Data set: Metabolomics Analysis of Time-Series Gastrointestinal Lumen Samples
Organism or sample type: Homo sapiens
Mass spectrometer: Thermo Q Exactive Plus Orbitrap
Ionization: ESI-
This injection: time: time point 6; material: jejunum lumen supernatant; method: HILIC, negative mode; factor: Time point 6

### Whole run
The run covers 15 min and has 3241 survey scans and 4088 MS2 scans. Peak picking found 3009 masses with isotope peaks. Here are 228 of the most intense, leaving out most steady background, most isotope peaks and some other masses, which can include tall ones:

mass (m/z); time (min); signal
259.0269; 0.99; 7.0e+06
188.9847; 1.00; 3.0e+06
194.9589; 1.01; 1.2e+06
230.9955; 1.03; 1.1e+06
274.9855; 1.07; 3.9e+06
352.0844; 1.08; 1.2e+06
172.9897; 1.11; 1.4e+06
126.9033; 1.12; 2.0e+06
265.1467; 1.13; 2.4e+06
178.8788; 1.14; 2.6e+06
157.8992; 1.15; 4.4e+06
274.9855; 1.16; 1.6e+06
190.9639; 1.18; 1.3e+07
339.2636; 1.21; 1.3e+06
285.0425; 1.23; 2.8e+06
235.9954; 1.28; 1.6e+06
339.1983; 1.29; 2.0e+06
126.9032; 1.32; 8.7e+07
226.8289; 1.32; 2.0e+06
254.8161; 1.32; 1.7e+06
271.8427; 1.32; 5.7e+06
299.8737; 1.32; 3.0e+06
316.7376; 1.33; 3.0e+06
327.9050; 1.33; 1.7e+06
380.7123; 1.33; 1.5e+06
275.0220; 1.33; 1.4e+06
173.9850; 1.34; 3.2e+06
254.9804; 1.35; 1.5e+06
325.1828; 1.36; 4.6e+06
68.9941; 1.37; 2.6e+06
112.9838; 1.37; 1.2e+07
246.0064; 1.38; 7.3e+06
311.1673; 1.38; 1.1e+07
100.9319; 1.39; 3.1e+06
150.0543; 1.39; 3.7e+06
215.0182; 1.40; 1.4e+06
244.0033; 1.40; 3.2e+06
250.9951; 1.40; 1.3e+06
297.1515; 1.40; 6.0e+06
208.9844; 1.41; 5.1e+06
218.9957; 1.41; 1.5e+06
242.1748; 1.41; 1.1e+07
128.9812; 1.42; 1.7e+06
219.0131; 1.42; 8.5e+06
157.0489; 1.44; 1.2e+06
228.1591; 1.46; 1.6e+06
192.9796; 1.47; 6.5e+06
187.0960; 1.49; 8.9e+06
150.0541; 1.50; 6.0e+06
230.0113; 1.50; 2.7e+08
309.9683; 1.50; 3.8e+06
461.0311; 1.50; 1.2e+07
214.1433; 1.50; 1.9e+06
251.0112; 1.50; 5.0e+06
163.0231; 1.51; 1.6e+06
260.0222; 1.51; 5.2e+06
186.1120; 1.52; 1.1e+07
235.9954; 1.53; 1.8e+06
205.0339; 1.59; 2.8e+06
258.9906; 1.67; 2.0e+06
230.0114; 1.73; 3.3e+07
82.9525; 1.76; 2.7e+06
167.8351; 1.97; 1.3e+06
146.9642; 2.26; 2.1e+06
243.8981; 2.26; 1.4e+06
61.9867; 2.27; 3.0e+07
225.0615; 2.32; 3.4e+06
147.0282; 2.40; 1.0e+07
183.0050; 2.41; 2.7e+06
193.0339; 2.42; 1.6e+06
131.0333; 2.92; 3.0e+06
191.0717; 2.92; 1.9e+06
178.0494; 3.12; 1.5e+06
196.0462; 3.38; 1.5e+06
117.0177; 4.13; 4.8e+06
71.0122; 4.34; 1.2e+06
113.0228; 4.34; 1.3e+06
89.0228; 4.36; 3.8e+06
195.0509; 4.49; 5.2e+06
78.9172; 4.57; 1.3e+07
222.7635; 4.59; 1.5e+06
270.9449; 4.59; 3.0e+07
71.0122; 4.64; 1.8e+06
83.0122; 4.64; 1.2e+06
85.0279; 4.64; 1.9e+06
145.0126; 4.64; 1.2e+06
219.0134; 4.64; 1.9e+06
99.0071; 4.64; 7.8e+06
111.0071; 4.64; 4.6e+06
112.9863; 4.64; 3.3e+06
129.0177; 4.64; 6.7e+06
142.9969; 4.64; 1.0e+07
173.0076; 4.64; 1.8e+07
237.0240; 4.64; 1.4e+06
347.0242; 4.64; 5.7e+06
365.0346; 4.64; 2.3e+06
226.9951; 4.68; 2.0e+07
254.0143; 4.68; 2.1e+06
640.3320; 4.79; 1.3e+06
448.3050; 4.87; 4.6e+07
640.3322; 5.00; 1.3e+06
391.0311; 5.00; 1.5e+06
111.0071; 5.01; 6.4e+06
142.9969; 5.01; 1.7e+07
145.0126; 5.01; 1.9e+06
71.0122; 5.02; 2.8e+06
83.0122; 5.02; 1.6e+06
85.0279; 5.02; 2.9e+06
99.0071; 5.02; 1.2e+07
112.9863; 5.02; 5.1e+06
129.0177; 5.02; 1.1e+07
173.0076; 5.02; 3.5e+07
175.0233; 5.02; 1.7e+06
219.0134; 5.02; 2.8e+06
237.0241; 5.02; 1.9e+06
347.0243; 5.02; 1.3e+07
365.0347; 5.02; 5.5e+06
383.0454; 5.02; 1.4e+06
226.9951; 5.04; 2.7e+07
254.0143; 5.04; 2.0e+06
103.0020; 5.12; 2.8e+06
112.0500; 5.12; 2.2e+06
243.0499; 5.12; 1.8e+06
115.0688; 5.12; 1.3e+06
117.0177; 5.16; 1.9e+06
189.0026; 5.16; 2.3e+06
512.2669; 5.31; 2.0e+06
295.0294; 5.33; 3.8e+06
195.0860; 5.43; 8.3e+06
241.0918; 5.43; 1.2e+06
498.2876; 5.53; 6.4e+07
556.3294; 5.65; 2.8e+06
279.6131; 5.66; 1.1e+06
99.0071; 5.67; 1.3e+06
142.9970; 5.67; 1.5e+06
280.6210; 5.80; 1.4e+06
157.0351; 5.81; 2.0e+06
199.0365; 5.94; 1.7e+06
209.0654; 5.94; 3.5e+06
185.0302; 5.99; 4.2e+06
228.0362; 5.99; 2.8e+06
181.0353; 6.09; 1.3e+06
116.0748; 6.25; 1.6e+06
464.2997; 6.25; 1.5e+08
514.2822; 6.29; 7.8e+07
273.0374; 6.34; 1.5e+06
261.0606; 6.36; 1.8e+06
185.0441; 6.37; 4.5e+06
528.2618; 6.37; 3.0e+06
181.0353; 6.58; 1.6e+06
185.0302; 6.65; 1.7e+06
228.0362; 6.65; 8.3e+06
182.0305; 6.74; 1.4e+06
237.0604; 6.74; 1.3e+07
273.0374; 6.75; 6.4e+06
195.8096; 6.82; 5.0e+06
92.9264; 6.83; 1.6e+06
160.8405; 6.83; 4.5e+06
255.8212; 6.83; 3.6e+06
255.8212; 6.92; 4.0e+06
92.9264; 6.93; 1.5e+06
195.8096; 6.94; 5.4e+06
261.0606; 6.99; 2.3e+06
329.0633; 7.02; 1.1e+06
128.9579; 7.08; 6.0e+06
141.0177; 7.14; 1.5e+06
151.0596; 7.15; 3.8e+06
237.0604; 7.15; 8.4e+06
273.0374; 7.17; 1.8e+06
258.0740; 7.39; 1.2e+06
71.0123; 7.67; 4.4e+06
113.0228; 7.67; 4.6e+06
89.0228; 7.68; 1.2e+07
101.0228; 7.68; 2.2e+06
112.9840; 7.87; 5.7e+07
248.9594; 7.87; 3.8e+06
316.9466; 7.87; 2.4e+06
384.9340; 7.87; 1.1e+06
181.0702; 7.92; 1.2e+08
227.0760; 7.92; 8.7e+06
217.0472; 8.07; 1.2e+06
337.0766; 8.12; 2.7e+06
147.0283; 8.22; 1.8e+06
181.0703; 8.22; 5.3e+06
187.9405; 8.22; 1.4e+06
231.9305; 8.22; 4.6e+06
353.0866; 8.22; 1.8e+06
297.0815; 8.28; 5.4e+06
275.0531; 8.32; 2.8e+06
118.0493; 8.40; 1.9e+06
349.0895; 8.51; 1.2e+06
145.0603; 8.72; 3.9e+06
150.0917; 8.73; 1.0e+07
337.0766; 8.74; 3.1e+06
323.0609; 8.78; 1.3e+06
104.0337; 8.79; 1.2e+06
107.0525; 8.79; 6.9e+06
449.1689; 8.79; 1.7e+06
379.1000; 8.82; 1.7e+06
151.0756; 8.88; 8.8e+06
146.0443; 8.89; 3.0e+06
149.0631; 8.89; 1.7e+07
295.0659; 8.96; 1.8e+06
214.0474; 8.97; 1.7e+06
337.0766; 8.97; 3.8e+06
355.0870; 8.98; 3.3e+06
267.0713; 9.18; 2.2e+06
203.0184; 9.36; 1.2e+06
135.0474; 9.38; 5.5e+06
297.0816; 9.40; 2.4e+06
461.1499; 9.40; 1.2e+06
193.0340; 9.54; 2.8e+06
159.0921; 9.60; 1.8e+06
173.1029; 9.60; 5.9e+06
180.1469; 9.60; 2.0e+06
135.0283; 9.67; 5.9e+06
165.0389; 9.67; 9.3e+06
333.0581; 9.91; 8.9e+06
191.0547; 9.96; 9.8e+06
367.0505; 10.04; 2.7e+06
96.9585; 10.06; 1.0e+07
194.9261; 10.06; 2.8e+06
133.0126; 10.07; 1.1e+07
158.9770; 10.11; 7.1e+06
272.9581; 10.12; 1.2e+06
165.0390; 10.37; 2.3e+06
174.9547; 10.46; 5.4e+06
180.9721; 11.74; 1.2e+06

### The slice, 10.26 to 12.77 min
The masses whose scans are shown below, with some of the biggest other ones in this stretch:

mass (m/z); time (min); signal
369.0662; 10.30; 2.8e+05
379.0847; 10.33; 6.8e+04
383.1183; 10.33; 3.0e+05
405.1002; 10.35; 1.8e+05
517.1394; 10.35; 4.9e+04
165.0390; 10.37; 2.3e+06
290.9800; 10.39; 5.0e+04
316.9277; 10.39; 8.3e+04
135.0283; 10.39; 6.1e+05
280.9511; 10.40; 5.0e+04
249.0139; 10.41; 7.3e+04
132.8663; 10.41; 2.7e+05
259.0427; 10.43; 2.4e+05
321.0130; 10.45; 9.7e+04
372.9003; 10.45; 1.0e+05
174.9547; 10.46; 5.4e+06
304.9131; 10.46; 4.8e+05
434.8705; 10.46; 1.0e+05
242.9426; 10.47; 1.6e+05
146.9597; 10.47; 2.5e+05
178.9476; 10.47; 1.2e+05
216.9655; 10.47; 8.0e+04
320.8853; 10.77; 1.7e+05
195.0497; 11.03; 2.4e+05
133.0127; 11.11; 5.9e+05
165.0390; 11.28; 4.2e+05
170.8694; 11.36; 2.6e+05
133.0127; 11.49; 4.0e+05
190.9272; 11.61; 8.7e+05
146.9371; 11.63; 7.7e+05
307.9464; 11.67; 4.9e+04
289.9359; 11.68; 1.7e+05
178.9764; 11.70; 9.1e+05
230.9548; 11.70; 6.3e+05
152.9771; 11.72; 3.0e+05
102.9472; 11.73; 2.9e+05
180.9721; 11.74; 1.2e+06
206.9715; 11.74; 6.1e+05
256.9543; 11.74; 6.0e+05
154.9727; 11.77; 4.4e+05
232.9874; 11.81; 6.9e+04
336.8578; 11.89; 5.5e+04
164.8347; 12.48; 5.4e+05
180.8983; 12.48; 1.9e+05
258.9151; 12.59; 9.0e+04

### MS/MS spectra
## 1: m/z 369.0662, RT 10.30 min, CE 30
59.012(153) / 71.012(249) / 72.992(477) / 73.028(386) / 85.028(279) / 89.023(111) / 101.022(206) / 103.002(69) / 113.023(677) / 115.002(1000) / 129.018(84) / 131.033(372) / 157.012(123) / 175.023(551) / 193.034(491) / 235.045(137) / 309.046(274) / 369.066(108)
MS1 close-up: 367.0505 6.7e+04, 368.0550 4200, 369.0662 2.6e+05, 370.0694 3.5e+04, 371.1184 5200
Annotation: Ion formula C12H17O13-; adduct and structure open. (p = 1.00).
Peak formulas, by exact mass:
59.012 = C2H3O2-
71.012 = C3H3O2-
72.992 = C2HO3-
73.028 = C3H5O2-
85.028 = C4H5O2-
89.023 = C3H5O3-
101.022 = C4H5O3-
103.002 = C3H3O4-
113.023 = C5H5O3-
115.002 = C4H3O4-
129.018 = C5H5O4-
131.033 = C5H7O4-
157.012 = C6H5O5-
175.023 = C6H7O6- (loss of C6H10O7)
193.034 = C6H9O7- (loss of C6H8O6)
235.045 = C8H11O8- (loss of C4H6O5)
309.046 = C10H13O11- (loss of C2H4O2)
369.066 = precursor

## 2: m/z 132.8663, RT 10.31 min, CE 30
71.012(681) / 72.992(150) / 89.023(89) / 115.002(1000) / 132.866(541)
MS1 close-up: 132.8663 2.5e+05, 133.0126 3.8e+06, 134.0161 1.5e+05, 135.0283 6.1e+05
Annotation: No confident formula. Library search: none. The spectrum may be mixed.

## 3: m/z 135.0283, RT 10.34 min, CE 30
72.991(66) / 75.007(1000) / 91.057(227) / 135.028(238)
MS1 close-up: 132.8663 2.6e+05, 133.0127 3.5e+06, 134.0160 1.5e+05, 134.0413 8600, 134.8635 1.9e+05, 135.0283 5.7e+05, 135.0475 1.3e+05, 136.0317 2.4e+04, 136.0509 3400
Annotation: Ion formula C4H7O5-; adduct and structure open. (p = 0.92).
Peak formulas, by exact mass:
72.991 = C2HO3- (loss of C2H6O2)
75.007 = C2H3O3- (loss of C2H4O2)
135.028 = precursor

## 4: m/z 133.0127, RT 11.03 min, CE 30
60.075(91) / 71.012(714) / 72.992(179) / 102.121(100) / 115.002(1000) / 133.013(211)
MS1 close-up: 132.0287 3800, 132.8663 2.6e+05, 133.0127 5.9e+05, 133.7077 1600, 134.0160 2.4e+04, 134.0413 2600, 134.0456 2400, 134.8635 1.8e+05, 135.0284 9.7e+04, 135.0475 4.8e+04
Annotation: Ion formula C4H5O5-; adduct and structure open. (p = 0.92).
Peak formulas, by exact mass:
71.012 = C3H3O2- (loss of CH2O3)
72.992 = C2HO3- (loss of C2H4O2)
115.002 = C4H3O4- (loss of H2O)
133.013 = precursor

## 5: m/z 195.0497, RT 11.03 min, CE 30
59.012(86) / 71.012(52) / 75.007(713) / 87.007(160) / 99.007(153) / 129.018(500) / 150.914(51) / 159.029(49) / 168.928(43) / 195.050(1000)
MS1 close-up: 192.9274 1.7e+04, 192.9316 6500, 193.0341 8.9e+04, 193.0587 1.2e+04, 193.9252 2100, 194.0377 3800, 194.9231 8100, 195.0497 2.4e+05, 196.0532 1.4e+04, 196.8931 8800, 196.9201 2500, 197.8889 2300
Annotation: C6H12O7, [M-H]-: Gluconic acid or an isomer (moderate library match). O=C(O)C(O)C(O)C(O)C(O)CO A positional isomer or stereoisomer could give the same spectrum.
Peak formulas, by exact mass:
59.012 = C2H3O2- (loss of C4H8O5)
71.012 = C3H3O2- (loss of C3H8O5)
75.007 = C2H3O3- (loss of C4H8O4)
87.007 = C3H3O3- (loss of C3H8O4)
99.007 = C4H3O3-
129.018 = C5H5O4-
195.050 = precursor

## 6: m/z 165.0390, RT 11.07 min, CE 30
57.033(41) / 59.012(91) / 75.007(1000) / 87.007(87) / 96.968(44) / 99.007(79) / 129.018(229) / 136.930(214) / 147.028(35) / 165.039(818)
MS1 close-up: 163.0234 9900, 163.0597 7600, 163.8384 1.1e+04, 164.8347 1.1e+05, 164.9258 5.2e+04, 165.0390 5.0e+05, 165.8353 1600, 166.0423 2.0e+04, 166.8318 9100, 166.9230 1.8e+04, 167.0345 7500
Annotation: Ion formula C5H9O6-; adduct and structure open. (p = 1.00). Likely class: Organooxygen compounds. May be an in-source fragment.
Peak formulas, by exact mass:
57.033 = C3H5O- (loss of C2H4O5)
59.012 = C2H3O2- (loss of C3H6O4)
75.007 = C2H3O3- (loss of C3H6O3)
87.007 = C3H3O3- (loss of C2H6O3)
99.007 = C4H3O3-
129.018 = C5H5O4- (loss of 2 H2O)
165.039 = precursor

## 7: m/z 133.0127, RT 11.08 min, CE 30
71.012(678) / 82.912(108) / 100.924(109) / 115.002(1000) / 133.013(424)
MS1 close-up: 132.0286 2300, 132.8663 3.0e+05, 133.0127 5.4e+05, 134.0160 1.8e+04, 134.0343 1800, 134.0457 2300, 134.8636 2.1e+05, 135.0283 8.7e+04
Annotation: Ion formula C4H5O5-; adduct and structure open. (p = 0.92).
Peak formulas, by exact mass:
71.012 = C3H3O2- (loss of CH2O3)
115.002 = C4H3O4- (loss of H2O)
133.013 = precursor

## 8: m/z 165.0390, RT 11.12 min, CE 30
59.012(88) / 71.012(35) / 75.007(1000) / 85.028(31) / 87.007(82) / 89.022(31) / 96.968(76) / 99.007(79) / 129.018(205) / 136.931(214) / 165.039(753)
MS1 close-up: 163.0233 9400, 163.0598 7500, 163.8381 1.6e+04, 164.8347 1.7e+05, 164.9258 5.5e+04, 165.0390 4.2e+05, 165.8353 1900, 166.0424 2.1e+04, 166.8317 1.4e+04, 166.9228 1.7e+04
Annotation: Ion formula C5H9O6-; adduct and structure open. May be an in-source fragment. (p = 1.00).
Peak formulas, by exact mass:
59.012 = C2H3O2- (loss of C3H6O4)
75.007 = C2H3O3- (loss of C3H6O3)
87.007 = C3H3O3- (loss of C2H6O3)
99.007 = C4H3O3-
129.018 = C5H5O4- (loss of 2 H2O)
165.039 = precursor

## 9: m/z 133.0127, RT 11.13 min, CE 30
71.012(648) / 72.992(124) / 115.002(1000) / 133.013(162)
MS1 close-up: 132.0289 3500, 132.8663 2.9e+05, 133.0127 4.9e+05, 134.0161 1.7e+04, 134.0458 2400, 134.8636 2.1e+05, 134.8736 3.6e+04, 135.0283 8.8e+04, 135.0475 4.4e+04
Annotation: Ion formula C4H5O5-; adduct and structure open. (p = 0.92).
Peak formulas, by exact mass:
71.012 = C3H3O2- (loss of CH2O3)
72.992 = C2HO3- (loss of C2H4O2)
115.002 = C4H3O4- (loss of H2O)
133.013 = precursor

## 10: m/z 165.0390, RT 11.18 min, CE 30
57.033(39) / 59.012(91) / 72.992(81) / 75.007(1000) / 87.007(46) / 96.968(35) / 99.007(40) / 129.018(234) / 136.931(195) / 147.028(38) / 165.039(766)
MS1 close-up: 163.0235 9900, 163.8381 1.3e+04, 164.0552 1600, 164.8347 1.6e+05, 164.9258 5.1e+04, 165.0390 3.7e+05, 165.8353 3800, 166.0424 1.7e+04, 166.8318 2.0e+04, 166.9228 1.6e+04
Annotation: Ion formula C5H9O6-; adduct and structure open. (p = 1.00). Likely class: Organooxygen compounds. May be an in-source fragment.
Peak formulas, by exact mass:
59.012 = C2H3O2- (loss of C3H6O4)
72.992 = C2HO3- (loss of C3H8O3)
75.007 = C2H3O3- (loss of C3H6O3)
87.007 = C3H3O3- (loss of C2H6O3)
99.007 = C4H3O3-
129.018 = C5H5O4- (loss of 2 H2O)
165.039 = precursor

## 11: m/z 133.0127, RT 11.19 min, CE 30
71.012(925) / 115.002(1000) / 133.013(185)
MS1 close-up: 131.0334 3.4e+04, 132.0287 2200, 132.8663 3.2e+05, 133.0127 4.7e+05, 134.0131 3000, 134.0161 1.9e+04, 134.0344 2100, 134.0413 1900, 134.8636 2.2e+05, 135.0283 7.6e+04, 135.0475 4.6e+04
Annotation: Ion formula C4H5O5-; adduct and structure open. (p = 0.92).
Peak formulas, by exact mass:
71.012 = C3H3O2- (loss of CH2O3)
115.002 = C4H3O4- (loss of H2O)
133.013 = precursor

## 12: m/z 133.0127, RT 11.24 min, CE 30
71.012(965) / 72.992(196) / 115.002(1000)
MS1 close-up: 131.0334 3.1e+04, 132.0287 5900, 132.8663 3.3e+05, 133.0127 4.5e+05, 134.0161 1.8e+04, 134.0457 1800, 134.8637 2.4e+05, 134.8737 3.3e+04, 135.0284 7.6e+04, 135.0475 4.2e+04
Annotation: Ion formula C4H5O5-; adduct and structure open. (p = 0.92).
Peak formulas, by exact mass:
71.012 = C3H3O2- (loss of CH2O3)
72.992 = C2HO3- (loss of C2H4O2)
115.002 = C4H3O4- (loss of H2O)

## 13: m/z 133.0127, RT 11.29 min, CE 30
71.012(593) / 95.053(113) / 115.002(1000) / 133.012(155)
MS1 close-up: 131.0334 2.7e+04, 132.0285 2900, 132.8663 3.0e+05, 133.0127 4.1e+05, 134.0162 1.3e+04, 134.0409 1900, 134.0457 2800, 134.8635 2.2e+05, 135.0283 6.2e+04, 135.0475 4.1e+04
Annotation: Ion formula C4H5O5-; adduct and structure open. (p = 0.92).
Peak formulas, by exact mass:
71.012 = C3H3O2- (loss of CH2O3)
115.002 = C4H3O4- (loss of H2O)
133.012 = precursor

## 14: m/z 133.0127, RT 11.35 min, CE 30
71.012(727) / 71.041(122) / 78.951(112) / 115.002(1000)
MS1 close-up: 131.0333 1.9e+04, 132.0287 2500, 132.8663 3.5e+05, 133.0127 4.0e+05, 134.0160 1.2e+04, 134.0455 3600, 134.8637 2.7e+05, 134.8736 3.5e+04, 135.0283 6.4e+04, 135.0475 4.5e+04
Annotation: Ion formula C4H5O5-; adduct and structure open. (p = 1.00).
Peak formulas, by exact mass:
71.012 = C3H3O2- (loss of CH2O3)
115.002 = C4H3O4- (loss of H2O)

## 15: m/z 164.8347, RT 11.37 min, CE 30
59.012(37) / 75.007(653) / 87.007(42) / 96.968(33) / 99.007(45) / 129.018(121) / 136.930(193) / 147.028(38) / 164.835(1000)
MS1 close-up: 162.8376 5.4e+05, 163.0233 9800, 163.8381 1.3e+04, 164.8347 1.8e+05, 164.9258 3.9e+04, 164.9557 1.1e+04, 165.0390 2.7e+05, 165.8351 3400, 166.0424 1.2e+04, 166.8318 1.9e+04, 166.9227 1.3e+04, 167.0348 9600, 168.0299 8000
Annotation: Likely inorganic or metal-containing ion. A better scan would help confirm this. (p = 0.78) The spectrum may be mixed.

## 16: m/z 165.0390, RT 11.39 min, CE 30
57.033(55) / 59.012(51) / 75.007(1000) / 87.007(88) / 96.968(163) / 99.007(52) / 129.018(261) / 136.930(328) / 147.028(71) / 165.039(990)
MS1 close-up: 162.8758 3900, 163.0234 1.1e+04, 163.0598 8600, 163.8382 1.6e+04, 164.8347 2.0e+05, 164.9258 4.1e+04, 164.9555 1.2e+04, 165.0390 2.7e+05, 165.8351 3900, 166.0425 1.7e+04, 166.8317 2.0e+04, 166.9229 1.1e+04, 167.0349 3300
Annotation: Ion formula C5H9O6-; adduct and structure open. May be an in-source fragment. (p = 1.00).
Peak formulas, by exact mass:
57.033 = C3H5O- (loss of C2H4O5)
59.012 = C2H3O2- (loss of C3H6O4)
75.007 = C2H3O3- (loss of C3H6O3)
87.007 = C3H3O3- (loss of C2H6O3)
99.007 = C4H3O3-
129.018 = C5H5O4- (loss of 2 H2O)
147.028 = C5H7O5- (loss of H2O)
165.039 = precursor

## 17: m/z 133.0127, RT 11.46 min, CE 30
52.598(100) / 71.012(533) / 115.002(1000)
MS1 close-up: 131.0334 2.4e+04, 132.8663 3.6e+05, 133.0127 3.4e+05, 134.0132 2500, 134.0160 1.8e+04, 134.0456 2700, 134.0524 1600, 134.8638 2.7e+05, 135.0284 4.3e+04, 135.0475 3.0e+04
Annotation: Ion formula C4H5O5-; adduct and structure open. (p = 0.92) The spectrum may be mixed.
Peak formulas, by exact mass:
71.012 = C3H3O2- (loss of CH2O3)
115.002 = C4H3O4- (loss of H2O)

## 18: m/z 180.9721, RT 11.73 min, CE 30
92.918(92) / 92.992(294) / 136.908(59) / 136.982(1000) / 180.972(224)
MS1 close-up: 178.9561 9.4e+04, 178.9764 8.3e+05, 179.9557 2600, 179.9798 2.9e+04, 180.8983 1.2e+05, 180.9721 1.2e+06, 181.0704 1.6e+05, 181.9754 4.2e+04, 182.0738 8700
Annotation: Likely inorganic or metal-containing ion. (p = 0.80)

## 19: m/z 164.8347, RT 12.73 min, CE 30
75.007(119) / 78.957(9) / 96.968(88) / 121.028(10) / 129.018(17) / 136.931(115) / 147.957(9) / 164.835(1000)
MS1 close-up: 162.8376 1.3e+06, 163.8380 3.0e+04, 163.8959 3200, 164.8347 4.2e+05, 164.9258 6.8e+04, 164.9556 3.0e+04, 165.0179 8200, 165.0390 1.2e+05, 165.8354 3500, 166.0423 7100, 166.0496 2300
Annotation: Likely inorganic or metal-containing ion. (p = 0.80)

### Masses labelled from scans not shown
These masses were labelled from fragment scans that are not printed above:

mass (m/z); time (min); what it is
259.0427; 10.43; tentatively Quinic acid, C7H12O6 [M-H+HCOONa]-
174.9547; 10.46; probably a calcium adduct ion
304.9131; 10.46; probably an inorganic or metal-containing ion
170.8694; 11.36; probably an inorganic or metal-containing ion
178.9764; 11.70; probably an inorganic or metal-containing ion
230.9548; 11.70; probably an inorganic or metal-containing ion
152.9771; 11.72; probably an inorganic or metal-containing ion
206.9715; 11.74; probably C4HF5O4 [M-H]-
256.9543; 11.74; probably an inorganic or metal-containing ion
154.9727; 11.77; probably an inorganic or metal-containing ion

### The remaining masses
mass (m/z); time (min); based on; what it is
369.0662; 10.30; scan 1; C12H17O13-
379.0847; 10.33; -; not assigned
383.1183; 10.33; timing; probably [2M-H]- of the molecule that gives 259.0427 (tentatively Quinic acid)
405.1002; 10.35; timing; probably [2M+Na-2H]- of the molecule that gives 259.0427 (tentatively Quinic acid)
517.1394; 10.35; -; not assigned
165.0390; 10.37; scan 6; C5H9O6-
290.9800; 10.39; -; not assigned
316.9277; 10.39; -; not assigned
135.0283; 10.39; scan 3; C4H7O5-
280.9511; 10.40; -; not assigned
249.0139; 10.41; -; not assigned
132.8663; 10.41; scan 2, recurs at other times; not assigned (perhaps background, or a peak's tail)
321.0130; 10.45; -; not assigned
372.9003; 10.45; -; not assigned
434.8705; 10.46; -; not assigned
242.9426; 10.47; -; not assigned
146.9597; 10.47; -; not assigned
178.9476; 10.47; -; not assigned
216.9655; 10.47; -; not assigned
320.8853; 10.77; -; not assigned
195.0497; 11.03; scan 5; tentatively Gluconic acid or an isomer, C6H12O7 [M-H]-
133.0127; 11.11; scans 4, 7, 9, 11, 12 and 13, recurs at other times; C4H5O5- (perhaps background, or a peak's tail)
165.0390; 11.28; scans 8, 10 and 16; C5H9O6-
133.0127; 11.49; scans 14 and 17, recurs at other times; C4H5O5- (perhaps background, or a peak's tail)
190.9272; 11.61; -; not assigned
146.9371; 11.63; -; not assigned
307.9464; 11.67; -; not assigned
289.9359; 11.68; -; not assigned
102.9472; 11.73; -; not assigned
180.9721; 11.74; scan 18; probably an inorganic or metal-containing ion
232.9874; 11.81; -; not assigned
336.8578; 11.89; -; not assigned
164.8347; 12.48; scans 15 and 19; probably an inorganic or metal-containing ion
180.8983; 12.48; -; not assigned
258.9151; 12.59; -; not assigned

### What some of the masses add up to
- At 10.43 min, 3 masses probably come from one molecule, tentatively Quinic acid (C7H12O6): 259.0427 [M-H+HCOONa]-, 383.1183 [2M-H]- and 405.1002 [2M+Na-2H]-.